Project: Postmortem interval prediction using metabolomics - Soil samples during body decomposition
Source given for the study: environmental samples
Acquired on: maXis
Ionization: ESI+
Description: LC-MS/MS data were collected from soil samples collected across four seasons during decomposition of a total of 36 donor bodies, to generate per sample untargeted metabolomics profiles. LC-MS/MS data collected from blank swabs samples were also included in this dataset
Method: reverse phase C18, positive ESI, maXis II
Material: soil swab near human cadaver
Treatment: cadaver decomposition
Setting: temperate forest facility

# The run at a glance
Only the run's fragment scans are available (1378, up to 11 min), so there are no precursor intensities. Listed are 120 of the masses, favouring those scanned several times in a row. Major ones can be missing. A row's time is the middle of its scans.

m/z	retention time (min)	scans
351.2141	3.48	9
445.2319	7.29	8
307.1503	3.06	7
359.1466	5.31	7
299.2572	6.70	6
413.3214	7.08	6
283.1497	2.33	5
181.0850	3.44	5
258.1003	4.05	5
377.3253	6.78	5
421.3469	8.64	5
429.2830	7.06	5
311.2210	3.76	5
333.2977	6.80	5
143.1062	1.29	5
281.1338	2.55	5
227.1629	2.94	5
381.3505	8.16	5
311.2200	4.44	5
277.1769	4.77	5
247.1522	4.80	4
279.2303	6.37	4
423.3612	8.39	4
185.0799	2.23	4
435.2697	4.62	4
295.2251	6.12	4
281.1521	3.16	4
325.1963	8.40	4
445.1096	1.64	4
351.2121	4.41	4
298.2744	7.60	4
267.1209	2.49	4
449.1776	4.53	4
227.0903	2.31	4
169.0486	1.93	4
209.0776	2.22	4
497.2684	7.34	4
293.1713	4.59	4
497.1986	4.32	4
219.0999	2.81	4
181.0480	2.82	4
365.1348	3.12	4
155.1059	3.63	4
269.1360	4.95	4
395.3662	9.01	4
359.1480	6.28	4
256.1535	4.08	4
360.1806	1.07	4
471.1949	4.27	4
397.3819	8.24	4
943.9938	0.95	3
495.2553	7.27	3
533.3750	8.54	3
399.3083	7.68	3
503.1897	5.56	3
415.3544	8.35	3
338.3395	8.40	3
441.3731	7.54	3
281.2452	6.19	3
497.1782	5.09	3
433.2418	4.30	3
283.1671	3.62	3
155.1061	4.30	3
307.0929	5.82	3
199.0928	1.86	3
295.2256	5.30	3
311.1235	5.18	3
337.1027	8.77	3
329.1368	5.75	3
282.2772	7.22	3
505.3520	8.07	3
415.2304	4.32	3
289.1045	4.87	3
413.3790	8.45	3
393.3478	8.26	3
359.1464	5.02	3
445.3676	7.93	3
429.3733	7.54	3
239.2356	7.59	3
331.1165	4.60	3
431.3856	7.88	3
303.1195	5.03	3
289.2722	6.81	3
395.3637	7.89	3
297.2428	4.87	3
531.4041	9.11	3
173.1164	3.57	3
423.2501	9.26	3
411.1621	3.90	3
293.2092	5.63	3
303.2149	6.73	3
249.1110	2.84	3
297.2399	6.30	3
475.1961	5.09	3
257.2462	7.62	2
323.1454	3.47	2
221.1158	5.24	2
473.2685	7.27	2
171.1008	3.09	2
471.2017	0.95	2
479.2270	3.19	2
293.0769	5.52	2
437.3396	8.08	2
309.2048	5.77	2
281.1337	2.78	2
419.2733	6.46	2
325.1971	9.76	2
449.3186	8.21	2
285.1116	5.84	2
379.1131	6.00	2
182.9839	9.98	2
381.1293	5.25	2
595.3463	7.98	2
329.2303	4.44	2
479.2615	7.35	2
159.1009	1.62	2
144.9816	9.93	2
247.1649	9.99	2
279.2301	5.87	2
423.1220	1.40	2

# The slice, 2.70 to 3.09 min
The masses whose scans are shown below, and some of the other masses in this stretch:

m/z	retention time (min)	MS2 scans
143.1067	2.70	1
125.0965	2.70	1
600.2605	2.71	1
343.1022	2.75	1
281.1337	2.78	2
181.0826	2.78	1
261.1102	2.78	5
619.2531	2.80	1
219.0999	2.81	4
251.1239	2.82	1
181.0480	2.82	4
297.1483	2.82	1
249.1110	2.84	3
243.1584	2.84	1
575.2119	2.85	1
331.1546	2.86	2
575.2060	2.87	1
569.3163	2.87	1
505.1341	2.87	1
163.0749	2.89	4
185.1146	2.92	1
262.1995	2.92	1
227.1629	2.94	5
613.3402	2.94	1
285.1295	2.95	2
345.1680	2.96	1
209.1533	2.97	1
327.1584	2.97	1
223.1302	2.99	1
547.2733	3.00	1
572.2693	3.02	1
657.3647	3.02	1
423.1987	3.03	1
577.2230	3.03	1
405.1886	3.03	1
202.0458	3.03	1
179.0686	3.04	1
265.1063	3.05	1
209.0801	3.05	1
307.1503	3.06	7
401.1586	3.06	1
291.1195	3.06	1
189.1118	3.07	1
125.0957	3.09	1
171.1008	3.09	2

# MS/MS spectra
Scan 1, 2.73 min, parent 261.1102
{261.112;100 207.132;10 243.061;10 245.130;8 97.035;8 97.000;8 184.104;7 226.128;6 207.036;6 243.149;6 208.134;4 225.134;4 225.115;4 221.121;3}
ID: Ion formula C13H18NaO4+; adduct and structure open. Another ion of the same compound would help confirm this.

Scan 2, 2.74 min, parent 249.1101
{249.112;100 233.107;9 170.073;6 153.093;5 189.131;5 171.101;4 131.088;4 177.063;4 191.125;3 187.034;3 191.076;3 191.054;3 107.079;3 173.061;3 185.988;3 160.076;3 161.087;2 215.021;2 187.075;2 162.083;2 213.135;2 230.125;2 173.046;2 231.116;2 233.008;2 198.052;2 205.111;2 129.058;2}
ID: Ion formula probably C14H17O4+. A better scan would help confirm this.

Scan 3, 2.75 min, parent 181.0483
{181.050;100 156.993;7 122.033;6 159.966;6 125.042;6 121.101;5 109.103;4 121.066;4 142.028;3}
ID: Ion formula probably C9H9O4+. A better scan would help confirm this.

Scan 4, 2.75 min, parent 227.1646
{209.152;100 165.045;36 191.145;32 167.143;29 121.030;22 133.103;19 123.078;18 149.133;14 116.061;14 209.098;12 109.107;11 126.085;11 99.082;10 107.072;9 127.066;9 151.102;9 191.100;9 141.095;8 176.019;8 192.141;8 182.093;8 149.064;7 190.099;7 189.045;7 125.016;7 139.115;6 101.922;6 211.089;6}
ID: Neutral losses: 2 H2O to 191.145, C2H4O2 to 167.143. Ion formula probably C13H23O3+.

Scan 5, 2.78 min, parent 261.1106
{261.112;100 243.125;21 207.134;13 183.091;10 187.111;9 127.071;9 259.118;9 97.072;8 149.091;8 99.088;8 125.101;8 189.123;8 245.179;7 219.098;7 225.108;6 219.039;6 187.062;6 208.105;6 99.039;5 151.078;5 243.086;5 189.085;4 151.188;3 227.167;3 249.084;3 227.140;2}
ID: Neutral losses: C2H2O3 to 187.111. Ion formula probably C13H18NaO4+. Another ion of the same compound would help confirm this.

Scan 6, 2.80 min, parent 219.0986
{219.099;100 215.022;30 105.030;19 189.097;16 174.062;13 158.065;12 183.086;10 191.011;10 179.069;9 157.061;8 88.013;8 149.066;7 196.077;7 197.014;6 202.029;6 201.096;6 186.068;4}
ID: Ion formula probably C13H15O3+. A better scan would help confirm this.

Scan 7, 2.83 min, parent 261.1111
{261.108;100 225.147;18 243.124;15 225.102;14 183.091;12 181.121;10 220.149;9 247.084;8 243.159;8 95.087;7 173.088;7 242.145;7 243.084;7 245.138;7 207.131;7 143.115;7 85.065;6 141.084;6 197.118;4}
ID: Ion formula probably C13H18NaO4+. Another ion of the same compound would help confirm this.

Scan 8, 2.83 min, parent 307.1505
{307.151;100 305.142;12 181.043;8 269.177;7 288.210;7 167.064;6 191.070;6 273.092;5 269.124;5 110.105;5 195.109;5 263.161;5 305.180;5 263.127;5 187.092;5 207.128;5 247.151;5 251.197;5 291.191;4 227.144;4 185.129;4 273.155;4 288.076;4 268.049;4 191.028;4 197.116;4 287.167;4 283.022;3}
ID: Neutral losses: CO2 to 263.161.

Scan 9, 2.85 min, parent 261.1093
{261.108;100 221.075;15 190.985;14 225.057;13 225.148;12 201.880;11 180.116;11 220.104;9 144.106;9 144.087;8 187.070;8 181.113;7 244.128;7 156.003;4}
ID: Ion formula probably C13H18NaO4+. Another ion of the same compound would help confirm this.

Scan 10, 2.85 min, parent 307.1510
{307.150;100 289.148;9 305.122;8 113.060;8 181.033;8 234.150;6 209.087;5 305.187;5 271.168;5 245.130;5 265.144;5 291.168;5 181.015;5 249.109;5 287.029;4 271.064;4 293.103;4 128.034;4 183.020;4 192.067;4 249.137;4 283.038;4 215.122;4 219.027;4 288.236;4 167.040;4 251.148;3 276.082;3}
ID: Ion formula probably C15H24NaO5+. Another ion of the same compound would help confirm this.

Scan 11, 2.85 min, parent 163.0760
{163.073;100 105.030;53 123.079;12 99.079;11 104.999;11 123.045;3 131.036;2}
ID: Ion formula C10H11O2+; adduct and structure open. A better scan would help confirm this.

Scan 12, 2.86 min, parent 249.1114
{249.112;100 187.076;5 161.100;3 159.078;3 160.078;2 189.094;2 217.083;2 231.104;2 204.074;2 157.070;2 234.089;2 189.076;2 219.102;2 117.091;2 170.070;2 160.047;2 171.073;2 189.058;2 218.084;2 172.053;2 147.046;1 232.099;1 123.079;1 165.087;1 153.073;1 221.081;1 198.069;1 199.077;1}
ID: Neutral losses: C2H4 to 221.081, CH2O to 219.102. Ion formula probably C14H17O4+.

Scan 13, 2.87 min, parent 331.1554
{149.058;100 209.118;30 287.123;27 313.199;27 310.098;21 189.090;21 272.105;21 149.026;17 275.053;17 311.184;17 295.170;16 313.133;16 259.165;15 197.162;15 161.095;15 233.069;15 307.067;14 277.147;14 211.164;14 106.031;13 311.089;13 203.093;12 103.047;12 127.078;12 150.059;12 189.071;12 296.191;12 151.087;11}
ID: Ion formula probably C19H23O5+. A better scan would help confirm this. Some main peaks are unassigned, so the spectrum may be mixed.

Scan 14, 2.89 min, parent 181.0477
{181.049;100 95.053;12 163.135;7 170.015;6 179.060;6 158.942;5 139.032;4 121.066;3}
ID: Ion formula probably C9H9O4+. A better scan would help confirm this.

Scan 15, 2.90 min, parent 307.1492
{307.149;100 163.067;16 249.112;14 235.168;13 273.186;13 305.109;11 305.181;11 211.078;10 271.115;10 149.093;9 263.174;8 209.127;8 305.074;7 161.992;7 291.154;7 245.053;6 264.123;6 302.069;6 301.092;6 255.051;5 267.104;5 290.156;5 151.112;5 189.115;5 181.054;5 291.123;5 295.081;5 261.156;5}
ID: Ion formula probably C15H24NaO5+. The call may need more than this one scan.

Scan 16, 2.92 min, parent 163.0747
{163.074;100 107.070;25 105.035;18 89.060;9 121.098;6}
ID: Ion C10H11O2+, likely [M+H]+ of C10H10O2; structure open.

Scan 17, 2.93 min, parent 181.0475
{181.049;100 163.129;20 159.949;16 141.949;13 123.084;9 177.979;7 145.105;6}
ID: Ion formula probably C9H9O4+. A better scan would help confirm this.

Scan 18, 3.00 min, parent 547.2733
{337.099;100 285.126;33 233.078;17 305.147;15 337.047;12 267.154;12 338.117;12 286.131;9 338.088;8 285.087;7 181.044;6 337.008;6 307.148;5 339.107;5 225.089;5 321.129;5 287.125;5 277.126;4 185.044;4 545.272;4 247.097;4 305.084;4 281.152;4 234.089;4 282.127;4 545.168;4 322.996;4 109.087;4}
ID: Ion formula C24H44NaO12+; adduct and structure open. Another ion of the same compound would help confirm this. Some main peaks are unassigned, so the spectrum may be mixed.

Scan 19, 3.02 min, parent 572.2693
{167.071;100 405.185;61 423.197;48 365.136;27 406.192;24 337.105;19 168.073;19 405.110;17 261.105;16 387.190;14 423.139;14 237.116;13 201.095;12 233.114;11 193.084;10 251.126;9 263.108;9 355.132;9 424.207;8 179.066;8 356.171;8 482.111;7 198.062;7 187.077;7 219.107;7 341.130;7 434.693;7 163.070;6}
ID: Ion formula probably C27H42NO12+.

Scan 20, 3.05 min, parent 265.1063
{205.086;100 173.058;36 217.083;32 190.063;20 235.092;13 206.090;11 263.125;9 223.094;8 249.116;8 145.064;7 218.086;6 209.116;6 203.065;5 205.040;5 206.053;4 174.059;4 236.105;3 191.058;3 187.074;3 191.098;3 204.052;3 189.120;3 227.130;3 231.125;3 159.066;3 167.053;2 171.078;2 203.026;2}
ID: Neutral losses: C2H4O2 to 205.086. Ion formula probably C14H17O5+. Possibly formed in the source.

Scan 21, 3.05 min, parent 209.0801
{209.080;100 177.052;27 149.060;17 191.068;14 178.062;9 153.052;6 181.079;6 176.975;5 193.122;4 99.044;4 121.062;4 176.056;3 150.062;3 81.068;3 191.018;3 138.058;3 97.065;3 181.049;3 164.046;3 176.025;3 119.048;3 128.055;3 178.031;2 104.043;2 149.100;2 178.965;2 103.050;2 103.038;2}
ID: Neutral losses: C2H4 to 181.049, C2H4O2 to 149.060. Ion formula C11H13O4+; adduct and structure open.

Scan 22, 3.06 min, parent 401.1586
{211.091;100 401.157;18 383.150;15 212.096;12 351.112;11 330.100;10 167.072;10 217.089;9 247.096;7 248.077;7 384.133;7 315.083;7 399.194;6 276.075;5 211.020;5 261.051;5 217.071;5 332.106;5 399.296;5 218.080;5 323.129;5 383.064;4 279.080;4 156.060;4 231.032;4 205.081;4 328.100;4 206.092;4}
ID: Neutral losses: H2O to 383.150. Ion formula probably C22H25O7+. Another ion of the same compound would help confirm this. Some main peaks are unassigned, so the spectrum may be mixed.

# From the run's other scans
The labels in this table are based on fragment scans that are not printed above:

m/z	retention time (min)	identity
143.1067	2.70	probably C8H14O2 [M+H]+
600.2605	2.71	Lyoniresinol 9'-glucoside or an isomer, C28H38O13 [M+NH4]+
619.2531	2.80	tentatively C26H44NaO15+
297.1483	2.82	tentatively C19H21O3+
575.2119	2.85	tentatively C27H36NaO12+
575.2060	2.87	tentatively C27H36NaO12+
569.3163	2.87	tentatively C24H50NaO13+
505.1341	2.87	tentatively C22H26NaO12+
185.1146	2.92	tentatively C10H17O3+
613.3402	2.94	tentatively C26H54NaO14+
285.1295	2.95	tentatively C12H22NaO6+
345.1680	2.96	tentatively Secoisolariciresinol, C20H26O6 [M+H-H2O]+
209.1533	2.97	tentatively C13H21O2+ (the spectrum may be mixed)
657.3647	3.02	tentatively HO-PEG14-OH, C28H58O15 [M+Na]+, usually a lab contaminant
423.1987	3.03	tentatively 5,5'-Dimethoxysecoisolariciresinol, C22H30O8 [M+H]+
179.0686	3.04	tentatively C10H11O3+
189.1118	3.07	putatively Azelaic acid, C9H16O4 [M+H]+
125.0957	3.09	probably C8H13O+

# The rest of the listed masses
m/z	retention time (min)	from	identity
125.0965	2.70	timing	probably [M+H-H2O]+ of the molecule that gives 143.1067 (C8H14O2)
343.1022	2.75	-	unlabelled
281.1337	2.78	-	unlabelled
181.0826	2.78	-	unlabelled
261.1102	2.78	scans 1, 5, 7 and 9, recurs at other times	probably C13H18NaO4+ (perhaps background, or a peak's tail)
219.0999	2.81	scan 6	tentatively C13H15O3+
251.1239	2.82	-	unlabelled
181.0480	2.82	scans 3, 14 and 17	tentatively C9H9O4+
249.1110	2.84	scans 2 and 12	tentatively C14H17O4+
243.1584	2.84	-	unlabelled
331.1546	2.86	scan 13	tentatively C19H23O5+ (the spectrum may be mixed)
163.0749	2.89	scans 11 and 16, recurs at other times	probably C10H10O2 [M+H]+ (perhaps background, or a peak's tail)
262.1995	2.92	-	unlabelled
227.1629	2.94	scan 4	tentatively C13H23O3+
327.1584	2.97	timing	probably [M+H-2H2O]+ of the molecule that gives 345.1680 (tentatively Secoisolariciresinol)
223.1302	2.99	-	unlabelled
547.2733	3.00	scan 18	probably C24H44NaO12+ (the spectrum may be mixed)
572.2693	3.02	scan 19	tentatively C27H42NO12+
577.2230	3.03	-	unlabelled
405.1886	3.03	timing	probably [M+H-H2O]+ of the molecule that gives 423.1987 (tentatively 5,5'-Dimethoxysecoisolariciresinol)
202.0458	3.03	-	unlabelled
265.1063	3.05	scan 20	tentatively C14H17O5+
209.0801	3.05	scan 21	probably C11H13O4+
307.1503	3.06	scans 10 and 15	tentatively C15H24NaO5+
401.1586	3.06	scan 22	tentatively C22H25O7+ (the spectrum may be mixed)
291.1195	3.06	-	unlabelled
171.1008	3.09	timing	probably [M+H-H2O]+ of the molecule that gives 189.1118 (putatively Azelaic acid)

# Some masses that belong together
- At 2.70 min, 2 masses probably come from one molecule, C8H14O2: 143.1067 [M+H]+ and 125.0965 [M+H-H2O]+.
- At 2.96 min, 2 masses probably come from one molecule, tentatively Secoisolariciresinol (C20H26O6): 345.1680 [M+H-H2O]+ and 327.1584 [M+H-2H2O]+.
- At 3.03 min, 2 masses probably come from one molecule, tentatively 5,5'-Dimethoxysecoisolariciresinol (C22H30O8): 423.1987 [M+H]+ and 405.1886 [M+H-H2O]+.
- At 3.07 min, 2 masses probably come from one molecule, putatively Azelaic acid (C9H16O4): 189.1118 [M+H]+ and 171.1008 [M+H-H2O]+.